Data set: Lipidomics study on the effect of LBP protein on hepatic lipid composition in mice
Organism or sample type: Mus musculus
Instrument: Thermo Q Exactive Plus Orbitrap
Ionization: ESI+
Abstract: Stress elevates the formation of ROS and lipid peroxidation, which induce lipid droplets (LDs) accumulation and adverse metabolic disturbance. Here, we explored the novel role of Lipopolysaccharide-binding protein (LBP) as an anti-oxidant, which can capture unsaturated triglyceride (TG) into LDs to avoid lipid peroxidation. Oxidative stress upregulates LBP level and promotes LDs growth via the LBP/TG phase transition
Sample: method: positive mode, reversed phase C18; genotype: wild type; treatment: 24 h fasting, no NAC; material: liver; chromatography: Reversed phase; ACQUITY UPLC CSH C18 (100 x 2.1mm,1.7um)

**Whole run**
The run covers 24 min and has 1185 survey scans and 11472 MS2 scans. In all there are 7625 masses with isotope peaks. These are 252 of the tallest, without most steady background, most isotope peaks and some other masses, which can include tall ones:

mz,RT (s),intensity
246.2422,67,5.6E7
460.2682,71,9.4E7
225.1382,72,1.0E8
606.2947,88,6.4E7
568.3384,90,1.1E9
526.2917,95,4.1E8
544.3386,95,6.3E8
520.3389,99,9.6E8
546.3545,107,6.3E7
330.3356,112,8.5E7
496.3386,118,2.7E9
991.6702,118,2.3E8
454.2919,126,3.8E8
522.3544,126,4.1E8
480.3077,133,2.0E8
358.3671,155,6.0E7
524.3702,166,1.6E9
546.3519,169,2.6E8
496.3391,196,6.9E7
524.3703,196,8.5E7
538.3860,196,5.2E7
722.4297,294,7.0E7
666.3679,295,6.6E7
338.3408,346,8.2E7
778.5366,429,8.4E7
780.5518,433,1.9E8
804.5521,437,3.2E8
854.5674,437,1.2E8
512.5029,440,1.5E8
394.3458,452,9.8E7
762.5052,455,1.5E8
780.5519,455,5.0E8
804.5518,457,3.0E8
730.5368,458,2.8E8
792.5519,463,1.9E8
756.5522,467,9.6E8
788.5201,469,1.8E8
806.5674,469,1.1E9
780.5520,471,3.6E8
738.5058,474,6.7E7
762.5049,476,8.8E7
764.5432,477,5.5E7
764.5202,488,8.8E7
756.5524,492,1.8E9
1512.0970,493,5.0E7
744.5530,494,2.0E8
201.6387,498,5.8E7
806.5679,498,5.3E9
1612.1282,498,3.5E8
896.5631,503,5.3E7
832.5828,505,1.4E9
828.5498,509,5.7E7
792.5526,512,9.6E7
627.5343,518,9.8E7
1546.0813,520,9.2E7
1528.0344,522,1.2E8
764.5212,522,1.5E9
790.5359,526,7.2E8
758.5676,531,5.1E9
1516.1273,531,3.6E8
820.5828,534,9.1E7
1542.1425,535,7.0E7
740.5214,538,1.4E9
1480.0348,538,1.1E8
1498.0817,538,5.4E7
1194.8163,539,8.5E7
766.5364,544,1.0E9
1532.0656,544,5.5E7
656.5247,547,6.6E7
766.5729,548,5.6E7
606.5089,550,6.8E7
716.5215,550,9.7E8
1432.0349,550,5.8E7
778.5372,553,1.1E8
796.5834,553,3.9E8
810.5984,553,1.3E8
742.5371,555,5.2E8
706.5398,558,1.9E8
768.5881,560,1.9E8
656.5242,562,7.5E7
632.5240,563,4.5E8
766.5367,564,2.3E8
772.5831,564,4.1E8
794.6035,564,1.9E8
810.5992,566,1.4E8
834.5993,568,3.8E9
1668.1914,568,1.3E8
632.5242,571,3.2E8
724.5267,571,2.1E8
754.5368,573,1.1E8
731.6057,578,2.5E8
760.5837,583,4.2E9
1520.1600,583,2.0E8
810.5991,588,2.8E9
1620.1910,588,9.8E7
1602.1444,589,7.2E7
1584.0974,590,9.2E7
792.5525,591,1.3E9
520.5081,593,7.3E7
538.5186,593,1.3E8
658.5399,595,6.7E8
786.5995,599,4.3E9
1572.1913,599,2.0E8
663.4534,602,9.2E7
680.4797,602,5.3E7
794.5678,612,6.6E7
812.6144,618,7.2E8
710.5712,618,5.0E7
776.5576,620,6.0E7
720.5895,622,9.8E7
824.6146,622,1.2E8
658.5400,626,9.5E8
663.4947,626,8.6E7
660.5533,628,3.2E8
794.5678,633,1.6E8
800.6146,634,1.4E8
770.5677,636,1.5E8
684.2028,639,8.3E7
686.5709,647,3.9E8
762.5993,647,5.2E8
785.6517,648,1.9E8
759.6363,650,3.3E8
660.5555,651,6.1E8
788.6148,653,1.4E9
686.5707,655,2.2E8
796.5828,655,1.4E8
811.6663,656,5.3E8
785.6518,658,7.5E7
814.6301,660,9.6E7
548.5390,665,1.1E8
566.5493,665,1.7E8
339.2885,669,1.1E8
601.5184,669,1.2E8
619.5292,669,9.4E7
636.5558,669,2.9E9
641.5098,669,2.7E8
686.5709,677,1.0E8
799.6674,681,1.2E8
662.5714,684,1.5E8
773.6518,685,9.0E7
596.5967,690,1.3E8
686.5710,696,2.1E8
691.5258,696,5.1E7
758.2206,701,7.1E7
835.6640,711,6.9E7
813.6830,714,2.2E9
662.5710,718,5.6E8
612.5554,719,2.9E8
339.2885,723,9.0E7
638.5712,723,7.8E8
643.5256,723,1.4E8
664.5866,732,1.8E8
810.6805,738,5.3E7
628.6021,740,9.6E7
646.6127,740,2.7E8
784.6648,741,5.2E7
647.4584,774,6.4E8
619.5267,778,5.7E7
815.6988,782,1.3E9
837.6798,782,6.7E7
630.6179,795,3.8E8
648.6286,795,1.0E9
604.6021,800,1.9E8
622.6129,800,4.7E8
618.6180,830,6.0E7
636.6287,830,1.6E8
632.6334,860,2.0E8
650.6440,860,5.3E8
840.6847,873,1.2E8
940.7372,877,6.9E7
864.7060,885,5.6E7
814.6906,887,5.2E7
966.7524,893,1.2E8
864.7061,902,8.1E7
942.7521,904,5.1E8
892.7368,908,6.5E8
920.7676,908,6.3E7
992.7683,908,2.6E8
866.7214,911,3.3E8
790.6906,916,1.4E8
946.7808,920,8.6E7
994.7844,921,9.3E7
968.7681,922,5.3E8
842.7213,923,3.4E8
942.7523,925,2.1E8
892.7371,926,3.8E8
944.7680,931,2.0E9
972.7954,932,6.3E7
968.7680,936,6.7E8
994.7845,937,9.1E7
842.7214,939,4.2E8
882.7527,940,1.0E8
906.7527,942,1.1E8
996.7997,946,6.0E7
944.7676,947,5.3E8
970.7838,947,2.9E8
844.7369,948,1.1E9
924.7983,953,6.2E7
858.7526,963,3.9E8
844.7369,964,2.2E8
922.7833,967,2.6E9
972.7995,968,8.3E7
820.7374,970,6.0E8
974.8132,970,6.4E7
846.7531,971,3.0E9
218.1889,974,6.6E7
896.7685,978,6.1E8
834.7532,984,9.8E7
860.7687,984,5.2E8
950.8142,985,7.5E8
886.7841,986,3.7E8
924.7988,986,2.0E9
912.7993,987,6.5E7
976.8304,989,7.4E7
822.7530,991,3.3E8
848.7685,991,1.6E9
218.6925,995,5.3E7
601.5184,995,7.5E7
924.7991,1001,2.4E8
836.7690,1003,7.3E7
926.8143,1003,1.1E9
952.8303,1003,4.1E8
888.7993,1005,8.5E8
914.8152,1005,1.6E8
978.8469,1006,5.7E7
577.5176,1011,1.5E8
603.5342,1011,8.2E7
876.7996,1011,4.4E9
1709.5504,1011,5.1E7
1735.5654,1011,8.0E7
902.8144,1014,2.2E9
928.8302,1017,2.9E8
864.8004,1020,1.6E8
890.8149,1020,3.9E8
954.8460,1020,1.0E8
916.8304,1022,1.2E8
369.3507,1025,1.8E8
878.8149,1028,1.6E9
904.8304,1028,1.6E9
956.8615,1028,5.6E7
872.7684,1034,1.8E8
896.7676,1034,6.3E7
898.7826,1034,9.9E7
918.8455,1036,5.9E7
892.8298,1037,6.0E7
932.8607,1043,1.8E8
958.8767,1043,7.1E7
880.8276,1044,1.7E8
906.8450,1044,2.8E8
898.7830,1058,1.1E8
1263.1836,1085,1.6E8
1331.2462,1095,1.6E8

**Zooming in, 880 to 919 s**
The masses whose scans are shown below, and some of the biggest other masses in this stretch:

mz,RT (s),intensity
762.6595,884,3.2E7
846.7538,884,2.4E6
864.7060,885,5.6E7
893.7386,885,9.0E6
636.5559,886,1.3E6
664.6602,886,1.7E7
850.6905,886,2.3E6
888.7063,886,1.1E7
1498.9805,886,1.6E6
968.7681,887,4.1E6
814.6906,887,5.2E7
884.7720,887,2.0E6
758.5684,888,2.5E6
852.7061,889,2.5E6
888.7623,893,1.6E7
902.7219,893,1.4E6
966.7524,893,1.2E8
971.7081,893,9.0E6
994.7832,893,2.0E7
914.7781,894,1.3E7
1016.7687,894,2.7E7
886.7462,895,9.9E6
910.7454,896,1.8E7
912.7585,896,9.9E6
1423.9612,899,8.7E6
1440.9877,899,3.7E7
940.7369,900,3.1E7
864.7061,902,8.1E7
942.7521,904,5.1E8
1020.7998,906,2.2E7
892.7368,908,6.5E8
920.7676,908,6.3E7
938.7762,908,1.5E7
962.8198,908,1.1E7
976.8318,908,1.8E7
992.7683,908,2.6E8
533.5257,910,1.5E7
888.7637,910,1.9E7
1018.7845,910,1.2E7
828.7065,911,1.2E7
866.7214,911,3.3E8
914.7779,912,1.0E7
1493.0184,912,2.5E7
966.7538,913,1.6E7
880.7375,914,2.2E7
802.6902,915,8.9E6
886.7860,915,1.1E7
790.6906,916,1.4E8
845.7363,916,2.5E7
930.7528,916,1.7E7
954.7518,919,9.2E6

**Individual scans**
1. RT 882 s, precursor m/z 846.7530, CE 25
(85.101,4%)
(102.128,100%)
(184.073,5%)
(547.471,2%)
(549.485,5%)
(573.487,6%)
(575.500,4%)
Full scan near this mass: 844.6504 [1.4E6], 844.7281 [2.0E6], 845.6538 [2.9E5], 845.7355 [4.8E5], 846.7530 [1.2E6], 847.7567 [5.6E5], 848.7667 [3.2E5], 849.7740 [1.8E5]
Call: Composition C53H100NO6+; not identified further. Confidence 0.98. Class: Glycerolipids.
Assigned peaks: 573.487 C37H65O4+

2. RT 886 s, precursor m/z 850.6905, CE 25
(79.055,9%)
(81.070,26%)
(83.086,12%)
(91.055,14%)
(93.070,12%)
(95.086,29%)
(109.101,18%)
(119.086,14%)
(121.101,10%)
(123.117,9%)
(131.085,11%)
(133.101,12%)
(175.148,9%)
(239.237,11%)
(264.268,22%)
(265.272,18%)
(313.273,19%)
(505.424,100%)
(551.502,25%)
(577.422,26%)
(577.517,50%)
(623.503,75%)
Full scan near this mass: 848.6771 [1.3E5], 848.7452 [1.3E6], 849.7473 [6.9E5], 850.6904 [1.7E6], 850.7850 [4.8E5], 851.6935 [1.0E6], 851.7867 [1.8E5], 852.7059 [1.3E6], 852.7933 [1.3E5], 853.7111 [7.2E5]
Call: Level 3: TG 51:8 | C54H88O6 | [M+NH4]+. Sum composition; the individual chains are not resolved.
Assigned peaks: 623.503 C41H67O4+ | 505.424 C32H57O4+ | 313.273 C19H37O3+ | 239.237 C16H31O+ | 175.148 C13H19+ | 133.101 C10H13+ | 131.085 C10H11+ | 123.117 C9H15+ | 121.101 C9H13+ | 119.086 C9H11+ | 109.101 C8H13+ | 95.086 C7H11+ | 93.070 C7H9+ | 91.055 C7H7+ | 83.086 C6H11+ | 81.070 C6H9+ | 79.055 C6H7+

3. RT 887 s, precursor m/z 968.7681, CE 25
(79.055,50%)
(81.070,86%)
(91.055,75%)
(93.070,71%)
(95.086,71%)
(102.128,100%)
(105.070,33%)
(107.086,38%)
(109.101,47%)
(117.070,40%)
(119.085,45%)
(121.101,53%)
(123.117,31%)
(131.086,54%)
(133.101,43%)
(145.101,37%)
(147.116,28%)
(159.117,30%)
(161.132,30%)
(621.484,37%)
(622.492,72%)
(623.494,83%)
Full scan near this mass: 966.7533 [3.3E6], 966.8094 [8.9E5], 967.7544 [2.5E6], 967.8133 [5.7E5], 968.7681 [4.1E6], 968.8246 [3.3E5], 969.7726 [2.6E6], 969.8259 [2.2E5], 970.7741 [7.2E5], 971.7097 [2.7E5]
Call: Composition C63H102NO6+; not identified further. Confidence 0.99. Class: Glycerolipids.
Assigned peaks: 623.494 C40H65NO4+• | 161.132 C12H17+ | 159.117 C12H15+ | 147.116 C11H15+ | 145.101 C11H13+ | 133.101 C10H13+ | 131.086 C10H11+ | 123.117 C9H15+ | 121.101 C9H13+ | 119.085 C9H11+ | 117.070 C9H9+ | 109.101 C8H13+ | 107.086 C8H11+ | 105.070 C8H9+ | 95.086 C7H11+ | 93.070 C7H9+ | 91.055 C7H7+ | 81.070 C6H9+ | 79.055 C6H7+

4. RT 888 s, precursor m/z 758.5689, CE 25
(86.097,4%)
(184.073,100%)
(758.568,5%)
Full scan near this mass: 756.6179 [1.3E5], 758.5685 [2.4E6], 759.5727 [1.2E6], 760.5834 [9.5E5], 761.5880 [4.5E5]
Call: [M+H]+ of PC 34:2, C42H80NO8P. Confidence 0.99.
Assigned peaks: 758.568 C42H81NO8P+ (precursor) | 184.073 C5H15NO4P+

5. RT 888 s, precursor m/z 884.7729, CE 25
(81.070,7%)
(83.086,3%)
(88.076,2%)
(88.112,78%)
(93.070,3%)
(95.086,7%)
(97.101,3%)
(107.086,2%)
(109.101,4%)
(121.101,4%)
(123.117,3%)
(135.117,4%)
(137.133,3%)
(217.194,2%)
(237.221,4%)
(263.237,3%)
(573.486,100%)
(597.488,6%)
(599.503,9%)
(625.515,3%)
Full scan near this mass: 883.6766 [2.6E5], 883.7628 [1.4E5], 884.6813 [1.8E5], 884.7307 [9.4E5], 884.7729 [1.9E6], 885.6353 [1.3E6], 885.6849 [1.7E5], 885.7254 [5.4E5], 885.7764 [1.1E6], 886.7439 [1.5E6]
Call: Tentative composition C56H102NO6+. Confidence 0.80.
Assigned peaks: 599.503 C39H67O4+ | 597.488 C39H65O4+ | 573.486 C37H65O4+ | 237.221 C16H29O+ | 121.101 C9H13+ | 109.101 C8H13+ | 95.086 C7H11+ | 81.070 C6H9+

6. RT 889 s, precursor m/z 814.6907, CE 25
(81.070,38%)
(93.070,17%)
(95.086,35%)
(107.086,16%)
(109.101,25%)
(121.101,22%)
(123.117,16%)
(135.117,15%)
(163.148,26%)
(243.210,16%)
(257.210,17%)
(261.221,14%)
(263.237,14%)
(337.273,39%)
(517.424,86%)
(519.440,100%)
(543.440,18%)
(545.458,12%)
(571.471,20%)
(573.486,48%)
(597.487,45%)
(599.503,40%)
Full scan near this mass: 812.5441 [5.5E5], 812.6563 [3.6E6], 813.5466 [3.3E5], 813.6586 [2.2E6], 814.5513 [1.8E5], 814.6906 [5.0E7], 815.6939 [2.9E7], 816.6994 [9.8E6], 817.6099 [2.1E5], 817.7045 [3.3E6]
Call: Level 3: TG 48:5 | C51H88O6 | [M+NH4]+. Only the total of carbons and double bonds is known.
Assigned peaks: 599.503 C39H67O4+ | 597.487 C39H65O4+ | 573.486 C37H65O4+ | 571.471 C37H63O4+ | 545.458 C35H61O4+ | 543.440 C35H59O4+ | 519.440 C33H59O4+ | 517.424 C33H57O4+ | 337.273 C21H37O3+ | 263.237 C18H31O+ | 261.221 C18H29O+ | 243.210 C18H27+ | 163.148 C12H19+ | 135.117 C10H15+ | 123.117 C9H15+ | 121.101 C9H13+ | 109.101 C8H13+ | 107.086 C8H11+ | 95.086 C7H11+ | 93.070 C7H9+ | 81.070 C6H9+

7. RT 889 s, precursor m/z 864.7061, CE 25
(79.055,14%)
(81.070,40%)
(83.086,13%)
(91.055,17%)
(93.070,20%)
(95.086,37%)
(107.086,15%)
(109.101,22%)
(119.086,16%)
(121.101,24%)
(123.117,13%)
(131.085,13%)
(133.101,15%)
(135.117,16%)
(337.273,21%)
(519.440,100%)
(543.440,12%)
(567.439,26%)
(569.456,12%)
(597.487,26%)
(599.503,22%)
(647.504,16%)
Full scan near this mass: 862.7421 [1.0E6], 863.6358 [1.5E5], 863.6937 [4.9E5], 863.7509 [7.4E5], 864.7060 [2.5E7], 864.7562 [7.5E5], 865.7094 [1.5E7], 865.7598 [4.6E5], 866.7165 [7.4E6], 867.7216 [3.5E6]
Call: triacylglycerol; TG 52:8; C55H90O6; [M+NH4]+.
Assigned peaks: 647.504 C43H67O4+ | 599.503 C39H67O4+ | 597.487 C39H65O4+ | 569.456 C37H61O4+ | 543.440 C35H59O4+ | 519.440 C33H59O4+ | 337.273 C21H37O3+ | 135.117 C10H15+ | 133.101 C10H13+ | 131.085 C10H11+ | 123.117 C9H15+ | 121.101 C9H13+ | 119.086 C9H11+ | 109.101 C8H13+ | 107.086 C8H11+ | 95.086 C7H11+ | 93.070 C7H9+ | 91.055 C7H7+ | 83.086 C6H11+ | 81.070 C6H9+ | 79.055 C6H7+

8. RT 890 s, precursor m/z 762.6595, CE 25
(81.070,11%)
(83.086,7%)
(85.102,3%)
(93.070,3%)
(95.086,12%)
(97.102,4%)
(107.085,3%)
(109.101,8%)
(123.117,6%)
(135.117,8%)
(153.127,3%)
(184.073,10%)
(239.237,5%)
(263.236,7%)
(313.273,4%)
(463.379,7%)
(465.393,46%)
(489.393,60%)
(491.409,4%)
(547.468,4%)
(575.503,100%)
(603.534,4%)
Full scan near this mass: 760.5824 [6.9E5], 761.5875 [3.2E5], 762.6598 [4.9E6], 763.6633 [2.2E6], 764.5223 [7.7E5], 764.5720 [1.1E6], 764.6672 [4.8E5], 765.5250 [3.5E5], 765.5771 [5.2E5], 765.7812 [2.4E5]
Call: Level 3: TG 44:3 | C47H84O6 | [M+NH4]+. Sum composition; the individual chains are not resolved.
Assigned peaks: 575.503 C37H67O4+ | 489.393 C31H53O4+ | 465.393 C29H53O4+ | 463.379 C29H51O4+ | 313.273 C19H37O3+ | 239.237 C16H31O+ | 135.117 C10H15+ | 123.117 C9H15+ | 109.101 C8H13+ | 95.086 C7H11+ | 83.086 C6H11+ | 81.070 C6H9+

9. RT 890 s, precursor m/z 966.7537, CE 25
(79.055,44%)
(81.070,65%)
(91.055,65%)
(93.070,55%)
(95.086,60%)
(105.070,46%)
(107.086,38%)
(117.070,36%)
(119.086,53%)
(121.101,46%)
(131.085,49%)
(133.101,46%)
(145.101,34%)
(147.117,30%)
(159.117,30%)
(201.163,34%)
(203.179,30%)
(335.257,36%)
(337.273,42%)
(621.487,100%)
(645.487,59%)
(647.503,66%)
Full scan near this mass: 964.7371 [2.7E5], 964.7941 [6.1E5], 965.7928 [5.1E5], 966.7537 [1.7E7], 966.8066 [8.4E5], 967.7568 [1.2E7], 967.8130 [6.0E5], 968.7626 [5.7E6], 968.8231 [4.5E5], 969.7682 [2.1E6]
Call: Composition C61H101NNaO6+; not identified further. This ion alone may not settle the call. Confidence 0.94.
Assigned peaks: 203.179 C15H23+ | 201.163 C15H21+ | 159.117 C12H15+ | 147.117 C11H15+ | 145.101 C11H13+ | 133.101 C10H13+ | 131.085 C10H11+ | 121.101 C9H13+ | 119.086 C9H11+ | 117.070 C9H9+ | 107.086 C8H11+ | 105.070 C8H9+ | 95.086 C7H11+ | 93.070 C7H9+ | 91.055 C7H7+ | 81.070 C6H9+ | 79.055 C6H7+

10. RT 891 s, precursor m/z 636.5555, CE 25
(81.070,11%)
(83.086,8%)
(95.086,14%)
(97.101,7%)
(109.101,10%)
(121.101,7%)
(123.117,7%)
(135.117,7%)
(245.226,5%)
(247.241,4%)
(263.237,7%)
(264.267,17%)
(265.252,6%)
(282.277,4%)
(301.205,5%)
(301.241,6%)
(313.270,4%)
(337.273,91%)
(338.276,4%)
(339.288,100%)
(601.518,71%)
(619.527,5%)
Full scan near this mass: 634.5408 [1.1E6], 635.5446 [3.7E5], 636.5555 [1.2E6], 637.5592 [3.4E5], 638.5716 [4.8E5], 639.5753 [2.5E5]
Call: The fragments point to diacylglycerol: DG 18:1_18:2, C39H70O5, [M+NH4]+. Chain lengths come from the fragments; sn-positions and double-bond positions are open.
Assigned peaks: 601.518 C39H69O4+ | 339.288 C21H39O3+ | 337.273 C21H37O3+ | 265.252 C18H33O+ | 263.237 C18H31O+ | 245.226 C18H29+ | 135.117 C10H15+ | 123.117 C9H15+ | 121.101 C9H13+ | 109.101 C8H13+ | 97.101 C7H13+ | 95.086 C7H11+ | 83.086 C6H11+ | 81.070 C6H9+

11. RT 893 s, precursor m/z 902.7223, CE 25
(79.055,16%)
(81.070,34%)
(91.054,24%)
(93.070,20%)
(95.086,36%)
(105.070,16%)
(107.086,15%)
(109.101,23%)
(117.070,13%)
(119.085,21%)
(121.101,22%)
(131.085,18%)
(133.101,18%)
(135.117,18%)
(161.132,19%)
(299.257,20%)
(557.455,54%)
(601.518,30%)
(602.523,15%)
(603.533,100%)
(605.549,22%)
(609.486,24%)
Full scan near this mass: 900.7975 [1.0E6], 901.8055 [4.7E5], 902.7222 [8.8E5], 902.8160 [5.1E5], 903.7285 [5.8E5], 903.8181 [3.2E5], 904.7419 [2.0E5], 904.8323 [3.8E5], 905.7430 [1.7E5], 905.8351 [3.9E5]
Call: [M+NH4]+ of TG 55:10, C58H92O6 (rule-based lipid annotation).
Assigned peaks: 605.549 C39H73O4+ | 603.533 C39H71O4+ | 601.518 C39H69O4+ | 299.257 C18H35O3+ | 161.132 C12H17+ | 135.117 C10H15+ | 133.101 C10H13+ | 131.085 C10H11+ | 121.101 C9H13+ | 119.085 C9H11+ | 117.070 C9H9+ | 109.101 C8H13+ | 107.086 C8H11+ | 105.070 C8H9+ | 95.086 C7H11+ | 93.070 C7H9+ | 91.054 C7H7+ | 81.070 C6H9+ | 79.055 C6H7+

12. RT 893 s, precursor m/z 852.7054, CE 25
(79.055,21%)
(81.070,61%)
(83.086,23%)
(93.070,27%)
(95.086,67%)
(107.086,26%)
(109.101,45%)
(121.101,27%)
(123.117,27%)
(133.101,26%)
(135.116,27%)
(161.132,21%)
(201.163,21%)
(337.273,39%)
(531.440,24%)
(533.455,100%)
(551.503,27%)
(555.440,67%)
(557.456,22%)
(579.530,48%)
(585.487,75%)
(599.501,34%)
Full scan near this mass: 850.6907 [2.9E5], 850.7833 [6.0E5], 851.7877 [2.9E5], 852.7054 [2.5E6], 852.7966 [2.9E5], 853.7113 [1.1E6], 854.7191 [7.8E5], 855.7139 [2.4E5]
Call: Lipid: TG 51:7 (C54H90O6, [M+NH4]+).
Assigned peaks: 585.487 C38H65O4+ | 557.456 C36H61O4+ | 555.440 C36H59O4+ | 551.503 C35H67O4+ | 533.455 C34H61O4+ | 531.440 C34H59O4+ | 337.273 C21H37O3+ | 161.132 C12H17+ | 135.116 C10H15+ | 133.101 C10H13+ | 123.117 C9H15+ | 121.101 C9H13+ | 109.101 C8H13+ | 107.086 C8H11+ | 95.086 C7H11+ | 93.070 C7H9+ | 83.086 C6H11+ | 81.070 C6H9+ | 79.055 C6H7+

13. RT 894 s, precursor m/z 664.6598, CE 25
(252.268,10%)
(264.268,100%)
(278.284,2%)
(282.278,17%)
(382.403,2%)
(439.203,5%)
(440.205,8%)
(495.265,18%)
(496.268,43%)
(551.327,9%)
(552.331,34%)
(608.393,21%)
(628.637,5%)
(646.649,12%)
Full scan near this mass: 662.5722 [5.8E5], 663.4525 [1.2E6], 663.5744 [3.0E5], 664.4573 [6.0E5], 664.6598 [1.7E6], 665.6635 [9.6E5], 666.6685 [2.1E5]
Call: Cer 18:1;O2/25:0, C43H85NO3, [M+H]+; ceramide by its class-specific fragments. Double-bond positions are not determined.
Assigned peaks: 646.649 C43H84NO2+

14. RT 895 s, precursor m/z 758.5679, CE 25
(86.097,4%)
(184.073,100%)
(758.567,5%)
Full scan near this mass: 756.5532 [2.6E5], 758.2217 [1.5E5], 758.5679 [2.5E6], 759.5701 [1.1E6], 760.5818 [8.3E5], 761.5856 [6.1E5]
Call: [M+H]+ of PC 34:2, C42H80NO8P. Confidence 0.99.
Assigned peaks: 758.567 C42H81NO8P+ (precursor) | 184.073 C5H15NO4P+

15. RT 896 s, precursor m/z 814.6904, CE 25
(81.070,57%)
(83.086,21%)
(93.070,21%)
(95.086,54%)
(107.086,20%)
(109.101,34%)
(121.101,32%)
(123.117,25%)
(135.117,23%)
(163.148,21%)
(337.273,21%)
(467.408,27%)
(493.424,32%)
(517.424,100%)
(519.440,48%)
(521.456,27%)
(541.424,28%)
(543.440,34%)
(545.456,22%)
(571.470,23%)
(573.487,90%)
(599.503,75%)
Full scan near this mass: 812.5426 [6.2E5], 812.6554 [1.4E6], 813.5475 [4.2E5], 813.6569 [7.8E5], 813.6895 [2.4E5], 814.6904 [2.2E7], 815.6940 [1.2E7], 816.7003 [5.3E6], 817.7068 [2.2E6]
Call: triacylglycerol; TG 48:5; C51H88O6; [M+NH4]+. Only the total of carbons and double bonds is known.
Assigned peaks: 599.503 C39H67O4+ | 573.487 C37H65O4+ | 545.456 C35H61O4+ | 543.440 C35H59O4+ | 541.424 C35H57O4+ | 521.456 C33H61O4+ | 519.440 C33H59O4+ | 517.424 C33H57O4+ | 493.424 C31H57O4+ | 467.408 C29H55O4+ | 337.273 C21H37O3+ | 163.148 C12H19+ | 135.117 C10H15+ | 123.117 C9H15+ | 121.101 C9H13+ | 109.101 C8H13+ | 107.086 C8H11+ | 95.086 C7H11+ | 93.070 C7H9+ | 83.086 C6H11+ | 81.070 C6H9+

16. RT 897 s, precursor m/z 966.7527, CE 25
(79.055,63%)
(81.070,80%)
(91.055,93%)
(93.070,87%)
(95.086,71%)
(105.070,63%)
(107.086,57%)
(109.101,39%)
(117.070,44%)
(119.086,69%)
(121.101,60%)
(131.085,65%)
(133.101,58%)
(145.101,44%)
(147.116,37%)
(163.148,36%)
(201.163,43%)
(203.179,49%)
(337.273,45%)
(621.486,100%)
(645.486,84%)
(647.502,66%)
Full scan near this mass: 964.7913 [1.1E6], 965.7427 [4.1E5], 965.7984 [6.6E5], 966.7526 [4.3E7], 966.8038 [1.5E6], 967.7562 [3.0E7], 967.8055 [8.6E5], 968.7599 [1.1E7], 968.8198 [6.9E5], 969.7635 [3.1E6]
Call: Composition C61H101NNaO6+; not identified further. This ion alone may not settle the call. Confidence 0.95.
Assigned peaks: 203.179 C15H23+ | 201.163 C15H21+ | 163.148 C12H19+ | 147.116 C11H15+ | 145.101 C11H13+ | 133.101 C10H13+ | 131.085 C10H11+ | 121.101 C9H13+ | 119.086 C9H11+ | 117.070 C9H9+ | 109.101 C8H13+ | 107.086 C8H11+ | 105.070 C8H9+ | 95.086 C7H11+ | 93.070 C7H9+ | 91.055 C7H7+ | 81.070 C6H9+ | 79.055 C6H7+

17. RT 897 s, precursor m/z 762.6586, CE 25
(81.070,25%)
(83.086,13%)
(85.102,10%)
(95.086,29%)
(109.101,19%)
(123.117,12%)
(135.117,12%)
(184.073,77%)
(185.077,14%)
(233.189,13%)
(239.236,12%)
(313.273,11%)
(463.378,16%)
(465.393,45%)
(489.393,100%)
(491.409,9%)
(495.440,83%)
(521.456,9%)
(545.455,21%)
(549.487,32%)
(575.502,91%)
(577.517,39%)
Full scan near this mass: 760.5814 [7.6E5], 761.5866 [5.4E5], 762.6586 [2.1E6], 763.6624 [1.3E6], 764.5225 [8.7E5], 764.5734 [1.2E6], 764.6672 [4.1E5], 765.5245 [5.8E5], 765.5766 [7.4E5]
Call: Lipid: TG 44:3 (C47H84O6, [M+NH4]+). Only the total of carbons and double bonds is known.
Assigned peaks: 575.502 C37H67O4+ | 549.487 C35H65O4+ | 521.456 C33H61O4+ | 495.440 C31H59O4+ | 491.409 C31H55O4+ | 489.393 C31H53O4+ | 465.393 C29H53O4+ | 463.378 C29H51O4+ | 313.273 C19H37O3+ | 135.117 C10H15+ | 123.117 C9H15+ | 109.101 C8H13+ | 95.086 C7H11+ | 85.102 C6H13+ | 83.086 C6H11+ | 81.070 C6H9+

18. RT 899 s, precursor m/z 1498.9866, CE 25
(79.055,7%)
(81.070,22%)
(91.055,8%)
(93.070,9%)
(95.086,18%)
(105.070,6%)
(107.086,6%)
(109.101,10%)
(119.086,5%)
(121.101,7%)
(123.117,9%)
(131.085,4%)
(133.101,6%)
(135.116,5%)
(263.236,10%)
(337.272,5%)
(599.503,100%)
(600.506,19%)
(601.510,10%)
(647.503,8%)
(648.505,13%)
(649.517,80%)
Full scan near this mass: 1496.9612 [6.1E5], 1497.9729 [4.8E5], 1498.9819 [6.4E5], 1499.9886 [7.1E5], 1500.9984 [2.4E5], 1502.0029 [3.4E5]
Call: Composition C85H143O17P2+; not identified further. What was isolated is the M+1 isotope of that ion.

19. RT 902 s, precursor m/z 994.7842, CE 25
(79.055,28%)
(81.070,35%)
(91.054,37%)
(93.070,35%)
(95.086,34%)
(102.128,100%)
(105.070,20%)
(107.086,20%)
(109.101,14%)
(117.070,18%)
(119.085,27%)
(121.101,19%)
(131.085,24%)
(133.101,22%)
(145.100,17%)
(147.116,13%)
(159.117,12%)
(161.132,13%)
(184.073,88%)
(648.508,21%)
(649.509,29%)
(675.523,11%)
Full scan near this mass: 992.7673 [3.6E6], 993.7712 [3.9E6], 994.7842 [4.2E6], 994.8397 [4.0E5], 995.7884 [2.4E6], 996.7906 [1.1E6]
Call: Small ions: 161.132 C12H17+, 159.117 C12H15+, 133.101 C10H13+, 131.085 C10H11+, 121.101 C9H13+, 119.085 C9H11+, 117.070 C9H9+, 109.101 C8H13+, 107.086 C8H11+, 105.070 C8H9+, 102.128 C6H16N+, 95.086 C7H11+, 93.070 C7H9+, 91.054 C7H7+, 81.070 C6H9+, 79.055 C6H7+. Often a marker: 91.054 (benzyl or tropylium); isomers are possible. Formula: undetermined. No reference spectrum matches.

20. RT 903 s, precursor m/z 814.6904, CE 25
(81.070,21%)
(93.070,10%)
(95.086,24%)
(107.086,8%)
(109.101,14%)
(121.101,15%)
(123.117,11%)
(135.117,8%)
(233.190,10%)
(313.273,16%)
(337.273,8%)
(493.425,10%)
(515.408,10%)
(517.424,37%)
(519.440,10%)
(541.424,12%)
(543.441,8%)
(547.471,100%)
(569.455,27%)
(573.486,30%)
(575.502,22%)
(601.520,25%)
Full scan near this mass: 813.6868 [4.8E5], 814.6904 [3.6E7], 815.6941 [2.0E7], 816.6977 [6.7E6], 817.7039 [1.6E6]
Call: triacylglycerol; TG 48:5; C51H88O6; [M+NH4]+. Sum composition; the individual chains are not resolved.
Assigned peaks: 601.520 C39H69O4+ | 575.502 C37H67O4+ | 573.486 C37H65O4+ | 569.455 C37H61O4+ | 547.471 C35H63O4+ | 543.441 C35H59O4+ | 541.424 C35H57O4+ | 519.440 C33H59O4+ | 517.424 C33H57O4+ | 493.425 C31H57O4+ | 313.273 C19H37O3+ | 233.190 C16H25O+ | 135.117 C10H15+ | 123.117 C9H15+ | 121.101 C9H13+ | 109.101 C8H13+ | 107.086 C8H11+ | 95.086 C7H11+ | 93.070 C7H9+ | 81.070 C6H9+

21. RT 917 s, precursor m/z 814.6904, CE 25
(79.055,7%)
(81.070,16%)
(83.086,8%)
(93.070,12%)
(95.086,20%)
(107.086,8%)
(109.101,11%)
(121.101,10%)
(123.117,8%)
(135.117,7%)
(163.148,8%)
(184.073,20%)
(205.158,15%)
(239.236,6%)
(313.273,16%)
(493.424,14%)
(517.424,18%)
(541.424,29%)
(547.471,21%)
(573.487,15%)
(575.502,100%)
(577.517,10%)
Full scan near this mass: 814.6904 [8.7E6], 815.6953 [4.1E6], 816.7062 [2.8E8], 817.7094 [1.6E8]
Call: [M+NH4]+ of TG 48:5, C51H88O6 (rule-based lipid annotation). Only the total of carbons and double bonds is known.
Assigned peaks: 575.502 C37H67O4+ | 573.487 C37H65O4+ | 541.424 C35H57O4+ | 517.424 C33H57O4+ | 493.424 C31H57O4+ | 239.236 C16H31O+ | 163.148 C12H19+ | 135.117 C10H15+ | 123.117 C9H15+ | 121.101 C9H13+ | 109.101 C8H13+ | 107.086 C8H11+ | 95.086 C7H11+ | 93.070 C7H9+ | 83.086 C6H11+ | 81.070 C6H9+ | 79.055 C6H7+

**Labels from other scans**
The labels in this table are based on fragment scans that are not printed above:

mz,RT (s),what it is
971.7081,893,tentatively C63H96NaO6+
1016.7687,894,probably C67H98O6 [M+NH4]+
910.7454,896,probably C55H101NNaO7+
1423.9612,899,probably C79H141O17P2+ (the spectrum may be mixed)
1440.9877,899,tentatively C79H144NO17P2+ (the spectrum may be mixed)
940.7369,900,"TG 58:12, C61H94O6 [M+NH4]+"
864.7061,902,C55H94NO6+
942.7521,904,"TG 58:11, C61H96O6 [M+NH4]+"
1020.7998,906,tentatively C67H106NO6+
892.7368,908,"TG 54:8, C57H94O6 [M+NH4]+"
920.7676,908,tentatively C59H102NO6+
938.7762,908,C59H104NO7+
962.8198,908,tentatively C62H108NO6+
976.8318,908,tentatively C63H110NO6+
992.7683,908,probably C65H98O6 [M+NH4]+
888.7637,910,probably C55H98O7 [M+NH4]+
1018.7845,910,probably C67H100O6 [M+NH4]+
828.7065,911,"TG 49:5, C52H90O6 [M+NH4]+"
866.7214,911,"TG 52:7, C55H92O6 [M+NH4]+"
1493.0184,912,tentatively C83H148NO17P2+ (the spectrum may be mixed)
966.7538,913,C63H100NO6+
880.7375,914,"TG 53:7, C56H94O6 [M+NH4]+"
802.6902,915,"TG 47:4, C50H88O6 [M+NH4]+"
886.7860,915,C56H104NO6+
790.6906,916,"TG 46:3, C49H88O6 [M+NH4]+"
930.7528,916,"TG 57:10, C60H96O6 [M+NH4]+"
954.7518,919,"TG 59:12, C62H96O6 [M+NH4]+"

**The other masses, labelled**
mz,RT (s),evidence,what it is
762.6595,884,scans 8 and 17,"TG 44:3, C47H84O6 [M+NH4]+"
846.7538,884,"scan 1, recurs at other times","C53H100NO6+ (perhaps background, or a peak's tail)"
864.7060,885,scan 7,"TG 52:8, C55H90O6 [M+NH4]+"
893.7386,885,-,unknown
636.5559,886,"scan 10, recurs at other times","DG 18:1_18:2, C39H70O5 [M+NH4]+ (perhaps background, or a peak's tail)"
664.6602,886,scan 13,"Cer 18:1;O2/25:0, C43H85NO3 [M+H]+"
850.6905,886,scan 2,"TG 51:8, C54H88O6 [M+NH4]+"
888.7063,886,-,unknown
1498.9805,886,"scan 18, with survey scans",probably an isotope peak of 1497.9761
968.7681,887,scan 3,C63H102NO6+
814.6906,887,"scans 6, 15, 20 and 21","TG 48:5, C51H88O6 [M+NH4]+"
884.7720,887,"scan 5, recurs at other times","tentatively C56H102NO6+ (perhaps background, or a peak's tail)"
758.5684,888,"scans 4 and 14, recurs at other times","PC 34:2, C42H80NO8P [M+H]+ (perhaps background, or a peak's tail)"
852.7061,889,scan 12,"TG 51:7, C54H90O6 [M+NH4]+"
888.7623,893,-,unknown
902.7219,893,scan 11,"TG 55:10, C58H92O6 [M+NH4]+"
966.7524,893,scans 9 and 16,probably C61H101NNaO6+
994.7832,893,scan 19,unknown
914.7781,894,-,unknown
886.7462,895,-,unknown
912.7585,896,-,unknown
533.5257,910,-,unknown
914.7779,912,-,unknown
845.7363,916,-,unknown